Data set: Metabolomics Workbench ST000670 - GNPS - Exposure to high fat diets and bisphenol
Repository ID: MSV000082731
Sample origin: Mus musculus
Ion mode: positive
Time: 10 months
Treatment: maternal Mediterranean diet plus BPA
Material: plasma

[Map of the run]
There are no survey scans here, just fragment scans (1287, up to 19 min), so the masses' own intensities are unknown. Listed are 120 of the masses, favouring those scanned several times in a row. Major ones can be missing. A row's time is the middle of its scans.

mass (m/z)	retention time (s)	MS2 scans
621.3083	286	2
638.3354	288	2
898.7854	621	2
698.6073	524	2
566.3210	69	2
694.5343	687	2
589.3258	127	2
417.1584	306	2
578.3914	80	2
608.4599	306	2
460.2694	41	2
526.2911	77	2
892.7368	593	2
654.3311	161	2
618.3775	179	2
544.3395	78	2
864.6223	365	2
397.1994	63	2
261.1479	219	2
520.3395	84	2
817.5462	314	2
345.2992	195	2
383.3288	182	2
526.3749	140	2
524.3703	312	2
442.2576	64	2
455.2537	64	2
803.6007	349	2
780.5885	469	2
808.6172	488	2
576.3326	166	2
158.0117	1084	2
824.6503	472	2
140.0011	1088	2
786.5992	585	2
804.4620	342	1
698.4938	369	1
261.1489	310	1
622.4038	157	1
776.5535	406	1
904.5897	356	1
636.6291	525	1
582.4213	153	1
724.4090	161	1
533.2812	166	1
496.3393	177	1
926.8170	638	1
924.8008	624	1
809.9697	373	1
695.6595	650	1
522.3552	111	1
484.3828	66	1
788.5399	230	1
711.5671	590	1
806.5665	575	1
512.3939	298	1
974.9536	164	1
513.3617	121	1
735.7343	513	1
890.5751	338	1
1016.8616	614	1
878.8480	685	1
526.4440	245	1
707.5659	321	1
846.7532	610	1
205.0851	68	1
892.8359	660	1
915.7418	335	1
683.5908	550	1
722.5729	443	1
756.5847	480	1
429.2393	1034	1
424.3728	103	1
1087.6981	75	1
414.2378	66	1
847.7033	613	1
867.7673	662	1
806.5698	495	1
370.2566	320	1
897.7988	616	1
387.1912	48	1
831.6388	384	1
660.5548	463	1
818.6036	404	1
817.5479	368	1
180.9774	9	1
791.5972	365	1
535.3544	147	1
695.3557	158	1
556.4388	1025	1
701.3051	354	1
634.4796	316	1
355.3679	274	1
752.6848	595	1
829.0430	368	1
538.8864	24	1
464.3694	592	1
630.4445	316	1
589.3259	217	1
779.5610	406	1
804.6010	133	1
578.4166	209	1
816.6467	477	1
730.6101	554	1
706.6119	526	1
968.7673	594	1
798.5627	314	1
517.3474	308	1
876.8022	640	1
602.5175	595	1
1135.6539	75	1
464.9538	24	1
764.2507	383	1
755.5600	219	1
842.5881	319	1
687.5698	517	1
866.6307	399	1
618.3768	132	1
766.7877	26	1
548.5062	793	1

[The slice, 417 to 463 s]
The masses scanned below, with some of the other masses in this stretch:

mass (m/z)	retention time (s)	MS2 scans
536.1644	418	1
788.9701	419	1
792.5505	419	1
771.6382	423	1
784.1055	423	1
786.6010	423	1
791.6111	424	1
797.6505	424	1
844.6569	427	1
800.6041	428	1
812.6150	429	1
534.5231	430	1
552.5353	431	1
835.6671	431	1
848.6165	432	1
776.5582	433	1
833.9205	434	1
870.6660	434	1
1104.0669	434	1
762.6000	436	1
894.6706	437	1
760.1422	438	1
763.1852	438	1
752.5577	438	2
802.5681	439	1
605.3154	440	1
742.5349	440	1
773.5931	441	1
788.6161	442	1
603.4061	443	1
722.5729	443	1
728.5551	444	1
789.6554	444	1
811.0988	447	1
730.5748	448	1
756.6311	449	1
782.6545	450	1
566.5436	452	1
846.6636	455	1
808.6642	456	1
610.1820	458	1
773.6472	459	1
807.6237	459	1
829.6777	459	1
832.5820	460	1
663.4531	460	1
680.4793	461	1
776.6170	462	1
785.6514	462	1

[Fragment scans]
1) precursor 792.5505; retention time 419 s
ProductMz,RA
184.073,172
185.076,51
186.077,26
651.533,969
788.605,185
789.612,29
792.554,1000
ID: The ion is C45H79NO8P+. Class: Glycerophospholipids.
Annotated peaks: 184.073 = C5H15NO4P+; 651.533 = C43H71O4+ (loss of C2H8NO4P); 792.554 = C45H79NO8P+ precursor

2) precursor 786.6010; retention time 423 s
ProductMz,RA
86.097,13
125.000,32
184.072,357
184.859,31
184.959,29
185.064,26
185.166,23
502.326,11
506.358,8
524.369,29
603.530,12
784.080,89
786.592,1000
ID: Level 3: PC 36:2 | C44H84NO8P | [M+H]+.
Annotated peaks: 125.000 = C2H6O4P+; 184.072 = C5H15NO4P+; 524.369 = C26H55NO7P+; 786.592 = C44H85NO8P+ precursor

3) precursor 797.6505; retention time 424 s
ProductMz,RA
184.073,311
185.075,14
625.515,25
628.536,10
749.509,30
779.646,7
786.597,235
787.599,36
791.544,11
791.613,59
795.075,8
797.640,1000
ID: The ion is C46H90N2O6P+.

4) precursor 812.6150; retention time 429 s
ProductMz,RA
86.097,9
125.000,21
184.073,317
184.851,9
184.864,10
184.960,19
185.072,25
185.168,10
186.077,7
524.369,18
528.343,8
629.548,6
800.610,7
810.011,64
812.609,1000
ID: [M+H]+ of PC 38:3, C46H86NO8P (rule-based lipid annotation). Only the total of carbons and double bonds is known.
Annotated peaks: 125.000 = C2H6O4P+; 184.073 = C5H15NO4P+; 524.369 = C26H55NO7P+; 812.609 = C46H87NO8P+ precursor

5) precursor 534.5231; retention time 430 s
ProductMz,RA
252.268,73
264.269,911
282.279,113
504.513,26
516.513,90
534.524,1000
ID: The ion is C35H68NO2+. Class: Sphingolipids.
Annotated peaks: 252.268 = C17H34N+; 264.269 = C18H34N+; 282.279 = C18H36NO+; 516.513 = C35H66NO+ (loss of H2O); 534.524 = C35H68NO2+ precursor

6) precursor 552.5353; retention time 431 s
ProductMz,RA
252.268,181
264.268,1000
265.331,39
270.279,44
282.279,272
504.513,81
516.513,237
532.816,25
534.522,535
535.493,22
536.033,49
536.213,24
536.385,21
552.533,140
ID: The fragments point to ceramide: Cer 18:1;O2/17:0, C35H69NO3, [M+H]+. Double-bond positions are not determined.
Annotated peaks: 252.268 = C17H34N+; 264.268 = C18H34N+; 270.279 = C17H36NO+; 282.279 = C18H36NO+; 504.513 = C34H66NO+ (loss of CH4O2); 516.513 = C35H66NO+ (loss of 2 H2O); 534.522 = C35H68NO2+ (loss of H2O); 552.533 = C35H70NO3+ precursor

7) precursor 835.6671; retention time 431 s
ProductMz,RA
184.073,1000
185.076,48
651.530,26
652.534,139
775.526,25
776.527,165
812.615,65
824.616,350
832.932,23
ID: Tentatively the lipid SM 44:5;O2 (C49H91N2O6P, [M+H]+).
Annotated peaks: 184.073 = C5H15NO4P+

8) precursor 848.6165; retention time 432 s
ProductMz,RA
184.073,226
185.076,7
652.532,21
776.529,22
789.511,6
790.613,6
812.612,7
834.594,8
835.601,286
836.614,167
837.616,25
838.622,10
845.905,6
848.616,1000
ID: Best ion formula, uncertain: C49H87NO8P+.
Annotated peaks: 184.073 = C5H15NO4P+; 848.616 = C49H87NO8P+ precursor

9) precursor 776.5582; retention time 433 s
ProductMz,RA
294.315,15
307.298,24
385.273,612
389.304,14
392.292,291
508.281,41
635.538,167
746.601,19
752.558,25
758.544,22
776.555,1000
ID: Tentatively the lipid PE O-40:7 (C45H78NO7P, [M+H]+).
Annotated peaks: 508.281 = C27H43NO6P+; 635.538 = C43H71O3+ (loss of C2H8NO4P); 776.555 = C45H79NO7P+ precursor

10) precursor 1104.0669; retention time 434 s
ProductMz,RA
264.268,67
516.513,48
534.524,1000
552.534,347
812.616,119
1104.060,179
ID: Elutes with scan 6, and together they fit one molecule, C35H69NO3, as [M+H]+ there and [2M+H]+ here. The ion is then C70H139N2O6+.

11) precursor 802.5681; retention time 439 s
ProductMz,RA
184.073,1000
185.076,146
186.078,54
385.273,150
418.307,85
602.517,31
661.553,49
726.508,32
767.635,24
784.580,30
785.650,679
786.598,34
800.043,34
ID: The ion is C47H81NO7P+. Class: Glycerophospholipids.
Annotated peaks: 184.073 = C5H15NO4P+

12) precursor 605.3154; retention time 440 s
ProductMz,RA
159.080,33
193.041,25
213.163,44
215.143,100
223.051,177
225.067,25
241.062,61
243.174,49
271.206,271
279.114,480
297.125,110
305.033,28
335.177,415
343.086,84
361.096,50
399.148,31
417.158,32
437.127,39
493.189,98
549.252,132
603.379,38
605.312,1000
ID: Tentative: Bis (2,4-di-tert-butylphenyl) pentaerythritol diphosphite (C33H50O6P2, [M+H]+), CC(C)(C)c1ccc(OP2OCC3(CO2)COP(Oc2ccc(C(C)(C)C)cc2C(C)(C)C)OC3)c(C(C)(C)C)c1, or a close isomer.
Annotated peaks: 159.080 = C11H11O+; 213.163 = C16H21+; 215.143 = C15H19O+; 223.051 = C11H12O3P+; 243.174 = C17H23O+; 271.206 = C19H27O+; 605.312 = C33H51O6P2+ precursor

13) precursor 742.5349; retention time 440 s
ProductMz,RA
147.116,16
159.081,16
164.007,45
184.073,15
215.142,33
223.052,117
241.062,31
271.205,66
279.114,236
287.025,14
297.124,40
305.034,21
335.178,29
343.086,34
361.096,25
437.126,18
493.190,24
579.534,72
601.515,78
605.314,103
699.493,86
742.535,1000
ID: Best ion formula, uncertain: C39H78NNaO8P+. Class: Glycerophospholipids.
Annotated peaks: 147.116 = C11H15+; 159.081 = C11H11O+; 164.007 = C2H8NNaO4P+; 215.142 = C15H19O+; 271.205 = C19H27O+; 601.515 = C37H70NaO4+ (loss of C2H8NO4P); 699.493 = C37H73NaO8P+ (loss of C2H5N); 742.535 = C39H78NNaO8P+ precursor

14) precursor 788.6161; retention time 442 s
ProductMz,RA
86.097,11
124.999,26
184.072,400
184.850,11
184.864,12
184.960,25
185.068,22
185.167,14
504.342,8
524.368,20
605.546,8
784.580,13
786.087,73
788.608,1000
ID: Fragments are those of a phosphatidylcholine. Mass fits PC 36:1, C44H86NO8P, as [M+H]+.
Annotated peaks: 124.999 = C2H6O4P+; 184.072 = C5H15NO4P+; 524.368 = C26H55NO7P+; 788.608 = C44H87NO8P+ precursor

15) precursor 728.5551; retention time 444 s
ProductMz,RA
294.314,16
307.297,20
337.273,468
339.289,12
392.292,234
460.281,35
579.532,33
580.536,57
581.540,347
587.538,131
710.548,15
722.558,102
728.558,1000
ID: Likely formula C41H78NO7P ([M+H]+, ion C41H79NO7P+). Class: Glycerophospholipids.
Annotated peaks: 307.297 = C21H39O+; 337.273 = C21H37O3+; 460.281 = C23H43NO6P+; 579.532 = C37H71O4+ (loss of C4H8NO3P); 587.538 = C39H71O3+ (loss of C2H8NO4P); 728.558 = C41H79NO7P+ precursor

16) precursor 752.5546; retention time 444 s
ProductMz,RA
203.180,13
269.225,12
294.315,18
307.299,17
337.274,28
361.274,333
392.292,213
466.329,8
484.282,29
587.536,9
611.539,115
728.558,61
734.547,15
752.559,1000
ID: Lipid PE O-38:5 (C43H78NO7P, [M+H]+); chains and positions are not fixed.
Annotated peaks: 294.315 = C20H40N+; 307.299 = C21H39O+; 337.274 = C21H37O3+; 361.274 = C23H37O3+; 484.282 = C25H43NO6P+; 611.539 = C41H71O3+ (loss of C2H8NO4P); 734.547 = C43H77NO6P+ (loss of H2O); 752.559 = C43H79NO7P+ precursor

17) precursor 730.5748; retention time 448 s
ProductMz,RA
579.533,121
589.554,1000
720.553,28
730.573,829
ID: Best ion formula, uncertain: C41H81NO7P+. Class: Glycerophospholipids.
Annotated peaks: 579.533 = C37H71O4+ (loss of C4H10NO3P); 589.554 = C39H73O3+ (loss of C2H8NO4P); 730.573 = C41H81NO7P+ precursor

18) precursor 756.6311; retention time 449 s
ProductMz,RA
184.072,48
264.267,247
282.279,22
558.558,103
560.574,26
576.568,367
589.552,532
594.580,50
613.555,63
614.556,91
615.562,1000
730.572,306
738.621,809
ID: The ion is C44H86NO8+. Class: Sphingolipids.
Annotated peaks: 264.267 = C18H34N+; 558.558 = C38H72NO+ (loss of C6H14O7); 576.568 = C38H74NO2+ (loss of C6H12O6); 589.552 = C39H73O3+ (loss of C5H13NO5); 594.580 = C38H76NO3+ (loss of C6H10O5); 613.555 = C41H73O3+; 738.621 = C44H84NO7+ (loss of H2O)

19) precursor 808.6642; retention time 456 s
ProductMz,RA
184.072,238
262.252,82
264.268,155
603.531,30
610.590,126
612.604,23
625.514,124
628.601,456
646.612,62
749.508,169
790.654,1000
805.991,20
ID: Tentatively the lipid HexCer 42:3;O2 (C48H89NO8, [M+H]+).
Annotated peaks: 262.252 = C18H32N+; 264.268 = C18H34N+; 610.590 = C42H76NO+ (loss of C6H14O7); 628.601 = C42H78NO2+ (loss of C6H12O6); 646.612 = C42H80NO3+ (loss of C6H10O5); 790.654 = C48H88NO7+ (loss of H2O)

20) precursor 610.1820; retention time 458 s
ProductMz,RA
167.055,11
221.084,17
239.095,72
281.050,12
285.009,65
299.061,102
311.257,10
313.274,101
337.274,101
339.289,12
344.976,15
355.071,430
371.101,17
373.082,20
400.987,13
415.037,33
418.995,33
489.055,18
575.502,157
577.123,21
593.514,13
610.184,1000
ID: Reads as siloxane background ion.

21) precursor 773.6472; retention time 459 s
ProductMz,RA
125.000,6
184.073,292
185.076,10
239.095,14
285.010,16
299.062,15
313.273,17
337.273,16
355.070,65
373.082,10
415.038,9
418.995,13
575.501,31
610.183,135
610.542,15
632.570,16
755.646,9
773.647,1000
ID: Likely formula C44H89N2O6P ([M+H]+, ion C44H90N2O6P+). Class: Sphingolipids.
Annotated peaks: 184.073 = C5H15NO4P+; 313.273 = C19H37O3+; 337.273 = C21H37O3+; 773.647 = C44H90N2O6P+ precursor

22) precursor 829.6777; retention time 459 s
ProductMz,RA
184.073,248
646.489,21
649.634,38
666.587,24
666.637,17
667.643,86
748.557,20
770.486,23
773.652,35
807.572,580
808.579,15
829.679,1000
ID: Best ion formula, uncertain: C47H94N2O7P+.

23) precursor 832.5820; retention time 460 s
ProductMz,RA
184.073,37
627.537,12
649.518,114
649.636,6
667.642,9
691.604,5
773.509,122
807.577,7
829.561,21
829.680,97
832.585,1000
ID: Likely formula C46H84NO8P ([M+Na]+, ion C46H84NNaO8P+). Class: Glycerophospholipids.
Annotated peaks: 773.509 = C43H75NaO8P+ (loss of C3H9N); 832.585 = C46H84NNaO8P+ precursor

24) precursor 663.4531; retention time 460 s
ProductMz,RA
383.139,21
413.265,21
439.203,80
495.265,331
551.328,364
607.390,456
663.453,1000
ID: [M+H]+ of Tris(2,4-di-tert-butylphenyl)phosphate (C42H63O4P); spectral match. CC(C)(C)c1ccc(OP(=O)(Oc2ccc(C(C)(C)C)cc2C(C)(C)C)Oc2ccc(C(C)(C)C)cc2C(C)(C)C)c(C(C)(C)C)c1. Belongs to Organic acids and derivatives / Organic phosphoric acids and derivatives.
Annotated peaks: 383.139 = C22H24O4P+; 439.203 = C26H32O4P+; 495.265 = C30H40O4P+ (loss of C12H24); 551.328 = C34H48O4P+ (loss of C8H16); 607.390 = C38H56O4P+ (loss of C4H8); 663.453 = C42H64O4P+ precursor

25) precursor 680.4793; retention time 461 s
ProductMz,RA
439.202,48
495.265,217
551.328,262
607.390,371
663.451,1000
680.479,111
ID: Comes out with scan 24, and together they fit one molecule, C42H63O4P, as [M+H]+ there and [M+NH4]+ here. [M+NH4]+ of C42H63O4P, probably Tris(2,4-di-tert-butylphenyl)phosphate, CC(C)(C)c1ccc(OP(=O)(Oc2ccc(C(C)(C)C)cc2C(C)(C)C)Oc2ccc(C(C)(C)C)cc2C(C)(C)C)c(C(C)(C)C)c1. Class: Organic phosphoric acids and derivatives.
Ranked candidates for C42H63O4P [M+NH4]+: Tris(2,4-di-tert-butylphenyl)phosphate, CC(C)(C)c1ccc(OP(=O)(Oc2ccc(C(C)(C)C)cc2C(C)(C)C)Oc2ccc(C(C)(C)C)cc2C(C)(C)C)c(C(C)(C)C)c1 0.73; tris(3,5-ditert-butylphenyl) phosphate, CC(C)(C)c1cc(OP(=O)(Oc2cc(C(C)(C)C)cc(C(C)(C)C)c2)Oc2cc(C(C)(C)C)cc(C(C)(C)C)c2)cc(C(C)(C)C)c1 0.04; not listed 0.23
Annotated peaks: 439.202 = C26H32O4P+; 495.265 = C30H40O4P+ (loss of C12H27N); 551.328 = C34H48O4P+ (loss of C8H19N); 607.390 = C38H56O4P+ (loss of C4H11N); 663.451 = C42H64O4P+ (loss of NH3); 680.479 = C42H67NO4P+ precursor

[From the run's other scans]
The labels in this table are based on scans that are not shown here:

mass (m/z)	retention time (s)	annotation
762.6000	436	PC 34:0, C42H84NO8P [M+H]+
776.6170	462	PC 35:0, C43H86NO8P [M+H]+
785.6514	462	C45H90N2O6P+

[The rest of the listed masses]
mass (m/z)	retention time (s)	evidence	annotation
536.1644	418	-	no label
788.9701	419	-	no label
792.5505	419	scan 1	C45H79NO8P+
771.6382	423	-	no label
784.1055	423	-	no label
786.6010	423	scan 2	PC 36:2, C44H84NO8P [M+H]+
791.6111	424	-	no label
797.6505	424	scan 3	probably C46H90N2O6P+
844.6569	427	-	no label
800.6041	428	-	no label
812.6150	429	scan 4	PC 38:3, C46H86NO8P [M+H]+
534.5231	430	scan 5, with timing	probably [M+H-H2O]+ of the molecule that gives 552.5353 (Cer 18:1;O2/17:0)
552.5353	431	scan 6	Cer 18:1;O2/17:0, C35H69NO3 [M+H]+
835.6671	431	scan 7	tentatively SM 44:5;O2, C49H91N2O6P [M+H]+
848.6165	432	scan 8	tentatively C49H87NO8P+
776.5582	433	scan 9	tentatively PE O-40:7, C45H78NO7P [M+H]+
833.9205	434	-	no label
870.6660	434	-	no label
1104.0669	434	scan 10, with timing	probably [2M+H]+ of the molecule that gives 552.5353 (Cer 18:1;O2/17:0)
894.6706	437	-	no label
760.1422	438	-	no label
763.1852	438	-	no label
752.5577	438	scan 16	PE O-38:5, C43H78NO7P [M+H]+
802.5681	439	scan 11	C47H81NO7P+
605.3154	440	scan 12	tentatively Bis (2,4-di-tert-butylphenyl) pentaerythritol diphosphite or an isomer, C33H50O6P2 [M+H]+, usually a lab contaminant
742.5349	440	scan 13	tentatively C39H78NNaO8P+
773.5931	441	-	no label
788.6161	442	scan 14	PC 36:1, C44H86NO8P [M+H]+
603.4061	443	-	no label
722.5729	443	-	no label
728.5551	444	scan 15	probably C41H78NO7P [M+H]+
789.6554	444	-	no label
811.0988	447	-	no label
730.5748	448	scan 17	tentatively C41H81NO7P+
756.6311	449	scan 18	C44H86NO8+
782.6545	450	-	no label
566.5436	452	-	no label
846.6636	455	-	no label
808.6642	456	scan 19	tentatively HexCer 42:3;O2, C48H89NO8 [M+H]+
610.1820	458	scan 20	probably a siloxane background ion
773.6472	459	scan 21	probably C44H89N2O6P [M+H]+
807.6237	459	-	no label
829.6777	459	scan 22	tentatively C47H94N2O7P+
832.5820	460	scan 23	probably C46H84NO8P [M+Na]+
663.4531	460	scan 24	putatively Tris(2,4-di-tert-butylphenyl)phosphate, C42H63O4P [M+H]+, usually a lab contaminant
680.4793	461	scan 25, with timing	probably [M+NH4]+ of the molecule that gives 663.4531 (putatively Tris(2,4-di-tert-butylphenyl)phosphate), usually a lab contaminant

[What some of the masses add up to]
- At 431 s, 3 masses probably come from one molecule, Cer 18:1;O2/17:0 (C35H69NO3): 552.5353 [M+H]+, 534.5231 [M+H-H2O]+ and 1104.0669 [2M+H]+.
- At 460 s, 2 masses probably come from one molecule, putatively Tris(2,4-di-tert-butylphenyl)phosphate (C42H63O4P), usually a lab contaminant: 663.4531 [M+H]+ and 680.4793 [M+NH4]+.